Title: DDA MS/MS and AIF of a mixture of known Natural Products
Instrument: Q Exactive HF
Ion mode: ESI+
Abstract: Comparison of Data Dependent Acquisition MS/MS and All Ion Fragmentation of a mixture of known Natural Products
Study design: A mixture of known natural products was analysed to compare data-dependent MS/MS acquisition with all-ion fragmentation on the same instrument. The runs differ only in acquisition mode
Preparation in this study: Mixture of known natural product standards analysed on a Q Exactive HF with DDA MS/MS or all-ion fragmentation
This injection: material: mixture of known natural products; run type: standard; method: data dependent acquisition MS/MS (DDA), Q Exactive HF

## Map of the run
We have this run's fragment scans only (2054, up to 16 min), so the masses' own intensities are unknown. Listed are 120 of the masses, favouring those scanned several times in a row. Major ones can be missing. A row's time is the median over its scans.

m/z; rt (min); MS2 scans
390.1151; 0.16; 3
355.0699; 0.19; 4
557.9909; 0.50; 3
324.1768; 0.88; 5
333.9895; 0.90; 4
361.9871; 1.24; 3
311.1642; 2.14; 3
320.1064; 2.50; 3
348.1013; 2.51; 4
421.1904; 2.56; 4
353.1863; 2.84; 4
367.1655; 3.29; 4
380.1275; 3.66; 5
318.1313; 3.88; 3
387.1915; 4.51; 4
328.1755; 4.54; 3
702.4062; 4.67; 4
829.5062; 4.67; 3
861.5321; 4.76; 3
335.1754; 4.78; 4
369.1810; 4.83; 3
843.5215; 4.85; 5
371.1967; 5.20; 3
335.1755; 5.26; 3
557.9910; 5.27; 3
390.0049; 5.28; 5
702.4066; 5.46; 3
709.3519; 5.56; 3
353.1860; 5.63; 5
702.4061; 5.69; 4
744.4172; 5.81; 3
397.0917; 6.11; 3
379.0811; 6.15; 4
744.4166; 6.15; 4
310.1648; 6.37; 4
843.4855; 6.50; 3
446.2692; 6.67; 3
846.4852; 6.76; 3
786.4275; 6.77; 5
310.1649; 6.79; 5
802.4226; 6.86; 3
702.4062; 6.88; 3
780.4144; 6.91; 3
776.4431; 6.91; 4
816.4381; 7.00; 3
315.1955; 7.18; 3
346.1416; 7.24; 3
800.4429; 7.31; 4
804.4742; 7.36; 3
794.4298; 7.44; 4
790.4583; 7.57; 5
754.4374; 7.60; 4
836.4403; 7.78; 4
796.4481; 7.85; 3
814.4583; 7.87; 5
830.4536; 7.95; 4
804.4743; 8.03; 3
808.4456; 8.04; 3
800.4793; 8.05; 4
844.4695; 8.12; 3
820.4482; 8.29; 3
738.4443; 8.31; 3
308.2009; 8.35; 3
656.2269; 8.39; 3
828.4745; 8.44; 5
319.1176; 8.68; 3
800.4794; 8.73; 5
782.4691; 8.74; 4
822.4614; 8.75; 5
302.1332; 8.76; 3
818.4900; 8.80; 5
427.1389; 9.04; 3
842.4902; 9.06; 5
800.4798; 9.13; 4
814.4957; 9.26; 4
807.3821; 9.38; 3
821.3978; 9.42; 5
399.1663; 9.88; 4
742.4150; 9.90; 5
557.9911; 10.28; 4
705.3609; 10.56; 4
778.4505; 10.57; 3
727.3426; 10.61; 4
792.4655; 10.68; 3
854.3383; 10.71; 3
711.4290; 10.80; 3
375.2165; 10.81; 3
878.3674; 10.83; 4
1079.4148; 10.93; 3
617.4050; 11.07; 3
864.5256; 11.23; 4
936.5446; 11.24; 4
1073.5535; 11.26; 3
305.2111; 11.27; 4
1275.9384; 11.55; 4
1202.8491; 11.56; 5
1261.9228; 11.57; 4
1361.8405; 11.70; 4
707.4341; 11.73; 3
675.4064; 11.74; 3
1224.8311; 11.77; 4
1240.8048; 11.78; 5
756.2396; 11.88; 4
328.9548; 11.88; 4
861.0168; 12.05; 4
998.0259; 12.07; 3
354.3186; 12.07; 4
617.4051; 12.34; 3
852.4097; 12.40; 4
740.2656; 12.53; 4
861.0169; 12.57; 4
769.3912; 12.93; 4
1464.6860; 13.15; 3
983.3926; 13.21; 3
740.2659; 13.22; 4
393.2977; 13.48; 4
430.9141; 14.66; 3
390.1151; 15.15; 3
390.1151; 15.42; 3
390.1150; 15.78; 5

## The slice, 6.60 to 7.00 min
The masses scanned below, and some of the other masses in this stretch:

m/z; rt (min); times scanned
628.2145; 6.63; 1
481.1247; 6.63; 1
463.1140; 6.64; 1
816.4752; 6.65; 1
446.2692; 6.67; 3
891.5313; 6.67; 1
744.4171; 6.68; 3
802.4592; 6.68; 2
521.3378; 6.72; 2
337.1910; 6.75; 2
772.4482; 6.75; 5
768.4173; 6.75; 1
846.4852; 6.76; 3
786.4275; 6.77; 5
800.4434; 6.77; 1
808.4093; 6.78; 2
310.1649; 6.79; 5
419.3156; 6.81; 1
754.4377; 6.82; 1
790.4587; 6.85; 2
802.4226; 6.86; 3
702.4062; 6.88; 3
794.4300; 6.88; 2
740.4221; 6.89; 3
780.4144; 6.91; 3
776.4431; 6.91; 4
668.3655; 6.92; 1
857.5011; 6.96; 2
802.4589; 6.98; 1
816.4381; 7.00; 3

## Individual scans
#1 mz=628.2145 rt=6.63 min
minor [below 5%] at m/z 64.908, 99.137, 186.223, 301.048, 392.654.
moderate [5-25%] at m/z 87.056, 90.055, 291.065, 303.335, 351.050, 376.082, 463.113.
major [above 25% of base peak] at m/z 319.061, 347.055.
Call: Low-mass fragments fit 90.055 C3H8NO2+, 87.056 C3H7N2O+.

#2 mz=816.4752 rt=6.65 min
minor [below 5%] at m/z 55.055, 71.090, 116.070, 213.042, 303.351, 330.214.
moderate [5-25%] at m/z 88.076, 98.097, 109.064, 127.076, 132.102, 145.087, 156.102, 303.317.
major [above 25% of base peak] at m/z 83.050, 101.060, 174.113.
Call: Composition C41H70NO15+; not identified further. Estimated probability 0.98.
Assigned peaks: m/z 55.055 C4H7+; m/z 83.050 C5H7O+; m/z 88.076 C4H10NO+; m/z 98.097 C6H12N+; m/z 101.060 C5H9O2+; m/z 109.064 C7H9O+; m/z 116.070 C5H10NO2+; m/z 127.076 C7H11O2+; m/z 132.102 C6H14NO2+; m/z 145.087 C7H13O3+; m/z 156.102 C8H14NO2+; m/z 174.113 C8H16NO3+

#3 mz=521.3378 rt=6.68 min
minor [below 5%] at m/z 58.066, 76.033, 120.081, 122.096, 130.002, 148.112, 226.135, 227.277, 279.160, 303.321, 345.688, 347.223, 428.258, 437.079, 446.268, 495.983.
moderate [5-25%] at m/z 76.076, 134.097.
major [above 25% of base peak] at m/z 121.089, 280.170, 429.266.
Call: Low-mass fragments fit 134.097 C9H12N+. Candidate ion formulas, none certain: C32H45N2O4+, score 0.33.

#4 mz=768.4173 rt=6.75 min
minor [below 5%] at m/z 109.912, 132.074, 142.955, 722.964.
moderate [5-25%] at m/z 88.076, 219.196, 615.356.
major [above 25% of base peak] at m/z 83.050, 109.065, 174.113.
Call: Best ion formula, uncertain: C39H62NO14+. Estimated probability 0.81.
Chance of each structure for C39H63NO15 [M+H-H2O]+: Leucomycin A8, COC1C(OC(C)=O)CC(=O)OC(C)CC=CC=CC(O)C(C)CC(CC=O)C1OC1OC(C)C(OC2CC(C)(O)C(OC(C)=O)C(C)O2)C(N(C)C)C1O 0.16; something else 0.84
Assigned peaks: m/z 83.050 C5H7O+; m/z 88.076 C4H10NO+; m/z 109.065 C7H9O+; m/z 174.113 C8H16NO3+; m/z 219.196 C12H27O3+

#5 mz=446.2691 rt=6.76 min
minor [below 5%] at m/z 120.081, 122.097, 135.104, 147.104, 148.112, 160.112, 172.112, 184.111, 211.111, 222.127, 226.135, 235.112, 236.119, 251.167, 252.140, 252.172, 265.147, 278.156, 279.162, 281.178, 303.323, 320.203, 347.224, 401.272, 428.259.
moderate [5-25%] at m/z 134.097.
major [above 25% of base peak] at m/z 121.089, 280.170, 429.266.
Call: [M+H]+ of C29H35NO3; a weak lead is CN(C)c1ccc(C2CC3(C)C(CCC3(O)C#CCO)C3CCC4=CC(=O)CCC4=C23)cc1 or something close to it. Estimated probability 0.50.
Chance of each structure for C29H35NO3 [M+H]+: CN(C)c1ccc(C2CC3(C)C(CCC3(O)C#CCO)C3CCC4=CC(=O)CCC4=C23)cc1 0.16; CC#CC1(O)CCC2C3CCC4=CC(=O)CCC4=C3C(c3ccc([N+](C)(C)[O-])cc3)CC21C 0.13; CC#CC1(O)CCC2C3CCC4=CC(=O)CCC4=C3C(c3ccc(N(C)C)cc3)OCC21C 0.05; CC#CC1(O)OCCC2C3CCC4=CC(=O)CCC4=C3C(c3ccc(N(C)C)cc3)CC21C 0.03; CN(C)c1ccc(C2CC3(C)C(CCC34CCC(=O)O4)C3CCC4=CC(=O)CCC4=C23)cc1 0.03; something else 0.60
Assigned peaks: m/z 120.081 C8H10N+; m/z 121.089 C8H11N+•; m/z 134.097 C9H12N+; m/z 280.170 C19H22NO+; m/z 429.266 C29H35NO2+•

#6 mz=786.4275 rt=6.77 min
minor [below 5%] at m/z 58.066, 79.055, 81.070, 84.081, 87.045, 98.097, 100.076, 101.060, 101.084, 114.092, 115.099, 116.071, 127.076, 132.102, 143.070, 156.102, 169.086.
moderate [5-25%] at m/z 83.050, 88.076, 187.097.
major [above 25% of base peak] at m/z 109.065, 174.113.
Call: Likely formula C39H63NO15 ([M+H]+, ion C39H64NO15+). Estimated probability 1.00.
Assigned peaks: m/z 83.050 C5H7O+; m/z 88.076 C4H10NO+; m/z 98.097 C6H12N+; m/z 109.065 C7H9O+; m/z 116.071 C5H10NO2+; m/z 156.102 C8H14NO2+; m/z 174.113 C8H16NO3+; m/z 187.097 C9H15O4+

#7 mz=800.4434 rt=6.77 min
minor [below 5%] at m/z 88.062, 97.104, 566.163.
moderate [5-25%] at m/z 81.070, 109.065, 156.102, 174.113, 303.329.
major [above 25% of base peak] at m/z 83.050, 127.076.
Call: [M+H]+ of C40H65NO15; a weak lead is CCC(=O)OC1CC(=O)OC(C)CC=CC=CC(O)C(C)CC(CC=O)C(OC2OC(C)C(OC3CC(C)(O)C(OC(C)=O)C(C)O3)C(N(C)C)C2O)C1OC or something close to it. Estimated probability 0.53.
Assigned peaks: m/z 81.070 C6H9+; m/z 83.050 C5H7O+; m/z 109.065 C7H9O+; m/z 127.076 C7H11O2+; m/z 156.102 C8H14NO2+; m/z 174.113 C8H16NO3+

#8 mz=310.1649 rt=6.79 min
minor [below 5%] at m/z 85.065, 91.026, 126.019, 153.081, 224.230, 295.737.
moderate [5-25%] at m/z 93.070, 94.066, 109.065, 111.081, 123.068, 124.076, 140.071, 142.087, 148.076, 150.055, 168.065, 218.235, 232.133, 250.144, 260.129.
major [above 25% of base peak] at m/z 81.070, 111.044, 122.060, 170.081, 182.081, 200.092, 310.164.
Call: Composition C16H24NO5+; not identified further. Estimated probability 1.00.
Assigned peaks: m/z 81.070 C6H9+; m/z 85.065 C5H9O+; m/z 93.070 C7H9+; m/z 94.066 C6H8N+; m/z 109.065 C7H9O+; m/z 111.044 C6H7O2+; m/z 111.081 C7H11O+; m/z 122.060 C7H8NO+; m/z 124.076 C7H10NO+; m/z 126.019 C5H4NO3+; m/z 140.071 C7H10NO2+; m/z 142.087 C7H12NO2+; m/z 148.076 C9H10NO+; m/z 150.055 C8H8NO2+; m/z 168.065 C8H10NO3+; m/z 170.081 C8H12NO3+; m/z 182.081 C9H12NO3+; m/z 200.092 C9H14NO4+; m/z 232.133 C14H18NO2+ loss of C2H6O3; m/z 250.144 C14H20NO3+ loss of C2H4O2; m/z 260.129 C15H18NO3+; m/z 310.164 C16H24NO5+ (precursor)

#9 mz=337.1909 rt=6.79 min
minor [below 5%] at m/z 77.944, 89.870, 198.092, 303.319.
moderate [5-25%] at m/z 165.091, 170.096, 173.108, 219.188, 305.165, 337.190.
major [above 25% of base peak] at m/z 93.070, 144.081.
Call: Composition C21H25N2O2+; not identified further. Estimated probability 1.00.
Assigned peaks: m/z 93.070 C7H9+; m/z 144.081 C10H10N+; m/z 165.091 C10H13O2+; m/z 170.096 C12H12N+; m/z 173.108 C11H13N2+; m/z 305.165 C20H21N2O+ loss of CH4O; m/z 337.190 C21H25N2O2+ (precursor)

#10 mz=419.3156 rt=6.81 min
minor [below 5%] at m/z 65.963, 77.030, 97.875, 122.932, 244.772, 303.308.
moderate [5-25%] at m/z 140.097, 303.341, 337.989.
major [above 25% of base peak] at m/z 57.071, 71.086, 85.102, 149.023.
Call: Likely formula C26H42O4 ([M+H]+, ion C26H43O4+). Estimated probability 0.97. Class: Benzene and substituted derivatives.
Assigned peaks: m/z 57.071 C4H9+; m/z 71.086 C5H11+; m/z 85.102 C6H13+; m/z 149.023 C8H5O3+

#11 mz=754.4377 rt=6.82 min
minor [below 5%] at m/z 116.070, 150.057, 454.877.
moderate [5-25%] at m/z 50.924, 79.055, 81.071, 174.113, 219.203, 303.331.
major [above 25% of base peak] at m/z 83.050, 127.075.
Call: Best ion formula, uncertain: C39H64NO13+. Estimated probability 0.63.
Assigned peaks: m/z 79.055 C6H7+; m/z 81.071 C6H9+; m/z 83.050 C5H7O+; m/z 116.070 C5H10NO2+; m/z 127.075 C7H11O2+; m/z 174.113 C8H16NO3+

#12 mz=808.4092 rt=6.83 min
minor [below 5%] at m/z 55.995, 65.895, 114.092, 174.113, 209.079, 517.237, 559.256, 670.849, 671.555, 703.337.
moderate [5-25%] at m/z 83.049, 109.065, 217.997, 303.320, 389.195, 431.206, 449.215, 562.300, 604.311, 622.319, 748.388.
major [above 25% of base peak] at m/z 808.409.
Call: Appears at about the same time as scan 6, and the two masses fit one molecule, C39H63NO15, as [M+H]+ there and [M+Na]+ here. [M+Na]+ of C39H63NO15; a weak lead is Leucomycin A8, COC1C(OC(C)=O)CC(=O)OC(C)CC=CC=CC(O)C(C)CC(CC=O)C1OC1OC(C)C(OC2CC(C)(O)C(OC(C)=O)C(C)O2)C(N(C)C)C1O or something close to it. Estimated probability 0.52.
Chance of each structure for C39H63NO15 [M+Na]+: Leucomycin A8, COC1C(OC(C)=O)CC(=O)OC(C)CC=CC=CC(O)C(C)CC(CC=O)C1OC1OC(C)C(OC2CC(C)(O)C(OC(C)=O)C(C)O2)C(N(C)C)C1O 0.25; COC1C(O)CC(=O)OC(C)CC=CC=CC(OC(C)=O)C(C)CC(CC=O)C1OC1OC(C)C(OC2CC(C)(O)C(OC(C)=O)C(C)O2)C(N(C)C)C1O 0.15; COC1C(OC(C)=O)CC(=O)OC(C)CC=CC=CC(O)C(C)CC(CC=O)C1OC1OC(C)C(OC2CC(C)(OC(C)=O)C(O)C(C)O2)C(N(C)C)C1O 0.12; something else 0.48
Assigned peaks: m/z 83.049 C5H7O+; m/z 109.065 C7H9O+; m/z 114.092 C6H12NO+; m/z 174.113 C8H16NO3+; m/z 209.079 C9H14NaO4+; m/z 389.195 C20H30NaO6+; m/z 449.215 C22H34NaO8+; m/z 622.319 C30H49NNaO11+; m/z 748.388 C37H59NNaO13+ loss of C2H4O2; m/z 808.409 C39H63NNaO15+ (precursor)

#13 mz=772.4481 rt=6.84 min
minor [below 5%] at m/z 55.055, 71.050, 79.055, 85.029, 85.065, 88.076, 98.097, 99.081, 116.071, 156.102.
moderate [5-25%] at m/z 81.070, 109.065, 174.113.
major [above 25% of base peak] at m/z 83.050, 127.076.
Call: Composition C39H66NO14+; not identified further. Estimated probability 1.00.
Assigned peaks: m/z 81.070 C6H9+; m/z 83.050 C5H7O+; m/z 109.065 C7H9O+; m/z 127.076 C7H11O2+; m/z 174.113 C8H16NO3+

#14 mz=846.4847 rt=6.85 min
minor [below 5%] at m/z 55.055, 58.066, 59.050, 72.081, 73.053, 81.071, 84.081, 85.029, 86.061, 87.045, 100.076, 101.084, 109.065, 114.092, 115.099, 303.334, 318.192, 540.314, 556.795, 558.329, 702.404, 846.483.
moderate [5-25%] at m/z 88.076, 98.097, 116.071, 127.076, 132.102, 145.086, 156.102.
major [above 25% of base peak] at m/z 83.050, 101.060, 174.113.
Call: Tentatively COC1C(O)CC(=O)OC(C)CC=CC=CC(OC2CC(C)(O)C(O)C(C)O2)C(C)CC(CC=O)C1OC1OC(C)C(OC2CC(C)(O)C(O)C(C)O2)C(N(C)C)C1O (C42H71NO16, [M+H]+). Estimated probability 0.56. Class: Organooxygen compounds.
Chance of each structure for C42H71NO16 [M+H]+: COC1C(O)CC(=O)OC(C)CC=CC=CC(OC2CC(C)(O)C(O)C(C)O2)C(C)CC(CC=O)C1OC1OC(C)C(OC2CC(C)(O)C(O)C(C)O2)C(N(C)C)C1O 0.56; COC1C(O)CC(=O)OC(C)CC=CC=CC(OC2CC(C)(O)C(O)CO2)C(C)CC(CC=O)C1OC1OC(C)C(OC2CC(C)(OC)C(O)C(C)O2)C(N(C)C)C1O (in silico) 0.03; something else 0.41
Assigned peaks: m/z 83.050 C5H7O+; m/z 88.076 C4H10NO+; m/z 98.097 C6H12N+; m/z 101.060 C5H9O2+; m/z 116.071 C5H10NO2+; m/z 127.076 C7H11O2+; m/z 132.102 C6H14NO2+; m/z 145.086 C7H13O3+; m/z 156.102 C8H14NO2+; m/z 174.113 C8H16NO3+; m/z 846.483 C42H72NO16+ (precursor)

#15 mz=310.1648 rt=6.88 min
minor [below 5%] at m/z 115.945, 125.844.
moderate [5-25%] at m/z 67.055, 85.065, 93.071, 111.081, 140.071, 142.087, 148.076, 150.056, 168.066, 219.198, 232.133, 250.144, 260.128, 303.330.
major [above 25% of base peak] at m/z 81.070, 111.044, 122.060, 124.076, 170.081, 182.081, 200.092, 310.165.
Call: Composition C16H24NO5+; not identified further. Estimated probability 1.00. Class: Carboxylic acids and derivatives.
Assigned peaks: m/z 67.055 C5H7+; m/z 81.070 C6H9+; m/z 85.065 C5H9O+; m/z 93.071 C7H9+; m/z 111.044 C6H7O2+; m/z 111.081 C7H11O+; m/z 122.060 C7H8NO+; m/z 124.076 C7H10NO+; m/z 140.071 C7H10NO2+; m/z 142.087 C7H12NO2+; m/z 148.076 C9H10NO+; m/z 150.056 C8H8NO2+; m/z 168.066 C8H10NO3+; m/z 170.081 C8H12NO3+; m/z 182.081 C9H12NO3+; m/z 200.092 C9H14NO4+; m/z 232.133 C14H18NO2+ loss of C2H6O3; m/z 250.144 C14H20NO3+ loss of C2H4O2; m/z 260.128 C15H18NO3+; m/z 310.165 C16H24NO5+ (precursor)

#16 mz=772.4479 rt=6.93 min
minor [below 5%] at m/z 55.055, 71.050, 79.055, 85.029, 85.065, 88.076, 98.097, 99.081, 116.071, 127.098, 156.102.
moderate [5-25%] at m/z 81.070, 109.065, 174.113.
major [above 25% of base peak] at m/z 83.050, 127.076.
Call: Composition C39H66NO14+; not identified further. Estimated probability 1.00.
Assigned peaks: m/z 81.070 C6H9+; m/z 83.050 C5H7O+; m/z 109.065 C7H9O+; m/z 127.076 C7H11O2+; m/z 174.113 C8H16NO3+

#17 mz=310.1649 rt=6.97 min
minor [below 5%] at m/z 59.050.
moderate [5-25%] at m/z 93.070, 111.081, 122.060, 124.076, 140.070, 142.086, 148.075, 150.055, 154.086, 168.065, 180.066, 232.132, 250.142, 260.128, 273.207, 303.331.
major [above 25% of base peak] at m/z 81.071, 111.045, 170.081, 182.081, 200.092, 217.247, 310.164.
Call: Composition C16H24NO5+; not identified further. Estimated probability 1.00.
Assigned peaks: m/z 59.050 C3H7O+; m/z 81.071 C6H9+; m/z 93.070 C7H9+; m/z 111.045 C6H7O2+; m/z 111.081 C7H11O+; m/z 122.060 C7H8NO+; m/z 124.076 C7H10NO+; m/z 140.070 C7H10NO2+; m/z 142.086 C7H12NO2+; m/z 148.075 C9H10NO+; m/z 150.055 C8H8NO2+; m/z 154.086 C8H12NO2+; m/z 168.065 C8H10NO3+; m/z 170.081 C8H12NO3+; m/z 180.066 C9H10NO3+; m/z 182.081 C9H12NO3+; m/z 200.092 C9H14NO4+; m/z 260.128 C15H18NO3+; m/z 310.164 C16H24NO5+ (precursor)

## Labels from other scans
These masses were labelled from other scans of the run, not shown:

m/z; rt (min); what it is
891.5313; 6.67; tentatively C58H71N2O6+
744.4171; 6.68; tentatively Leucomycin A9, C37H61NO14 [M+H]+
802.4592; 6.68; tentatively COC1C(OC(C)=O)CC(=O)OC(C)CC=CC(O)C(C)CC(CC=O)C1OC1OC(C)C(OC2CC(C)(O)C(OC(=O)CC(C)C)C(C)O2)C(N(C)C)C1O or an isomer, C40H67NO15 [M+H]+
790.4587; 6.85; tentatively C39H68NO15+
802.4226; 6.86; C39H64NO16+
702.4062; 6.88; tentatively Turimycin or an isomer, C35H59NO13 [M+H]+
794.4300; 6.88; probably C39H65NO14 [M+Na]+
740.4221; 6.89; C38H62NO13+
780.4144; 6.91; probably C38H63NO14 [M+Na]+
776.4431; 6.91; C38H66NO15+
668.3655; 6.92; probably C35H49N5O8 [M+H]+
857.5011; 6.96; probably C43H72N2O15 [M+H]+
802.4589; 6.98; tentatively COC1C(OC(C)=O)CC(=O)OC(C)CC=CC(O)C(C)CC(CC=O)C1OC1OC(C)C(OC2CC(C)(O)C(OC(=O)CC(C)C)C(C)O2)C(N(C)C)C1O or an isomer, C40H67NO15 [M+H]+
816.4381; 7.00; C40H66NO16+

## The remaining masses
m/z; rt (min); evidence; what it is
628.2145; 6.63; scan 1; unassigned
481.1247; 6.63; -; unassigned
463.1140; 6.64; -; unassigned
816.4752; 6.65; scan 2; C41H70NO15+
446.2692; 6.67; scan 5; tentatively CN(C)c1ccc(C2CC3(C)C(CCC3(O)C#CCO)C3CCC4=CC(=O)CCC4=C23)cc1 or an isomer, C29H35NO3 [M+H]+
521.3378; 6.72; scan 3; unassigned
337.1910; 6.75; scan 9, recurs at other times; C21H25N2O2+ (perhaps background, or a peak's tail)
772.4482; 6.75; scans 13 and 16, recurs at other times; C39H66NO14+ (perhaps background, or a peak's tail)
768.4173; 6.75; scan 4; tentatively C39H62NO14+
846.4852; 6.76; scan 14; tentatively COC1C(O)CC(=O)OC(C)CC=CC=CC(OC2CC(C)(O)C(O)C(C)O2)C(C)CC(CC=O)C1OC1OC(C)C(OC2CC(C)(O)C(O)C(C)O2)C(N(C)C)C1O, C42H71NO16 [M+H]+
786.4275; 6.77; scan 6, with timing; probably [M+H]+ of the molecule that gives 808.4093 (tentatively Leucomycin A8 or an isomer)
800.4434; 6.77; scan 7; tentatively CCC(=O)OC1CC(=O)OC(C)CC=CC=CC(O)C(C)CC(CC=O)C(OC2OC(C)C(OC3CC(C)(O)C(OC(C)=O)C(C)O3)C(N(C)C)C2O)C1OC or an isomer, C40H65NO15 [M+H]+
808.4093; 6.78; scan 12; tentatively Leucomycin A8 or an isomer, C39H63NO15 [M+Na]+
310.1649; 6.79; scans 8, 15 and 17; C16H24NO5+
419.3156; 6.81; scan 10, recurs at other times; probably C26H42O4 [M+H]+ (perhaps background, or a peak's tail)
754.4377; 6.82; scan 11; tentatively C39H64NO13+

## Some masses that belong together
- At 6.78 min, 2 masses probably come from one molecule, tentatively Leucomycin A8 or an isomer (C39H63NO15): 808.4093 [M+Na]+ and 786.4275 [M+H]+.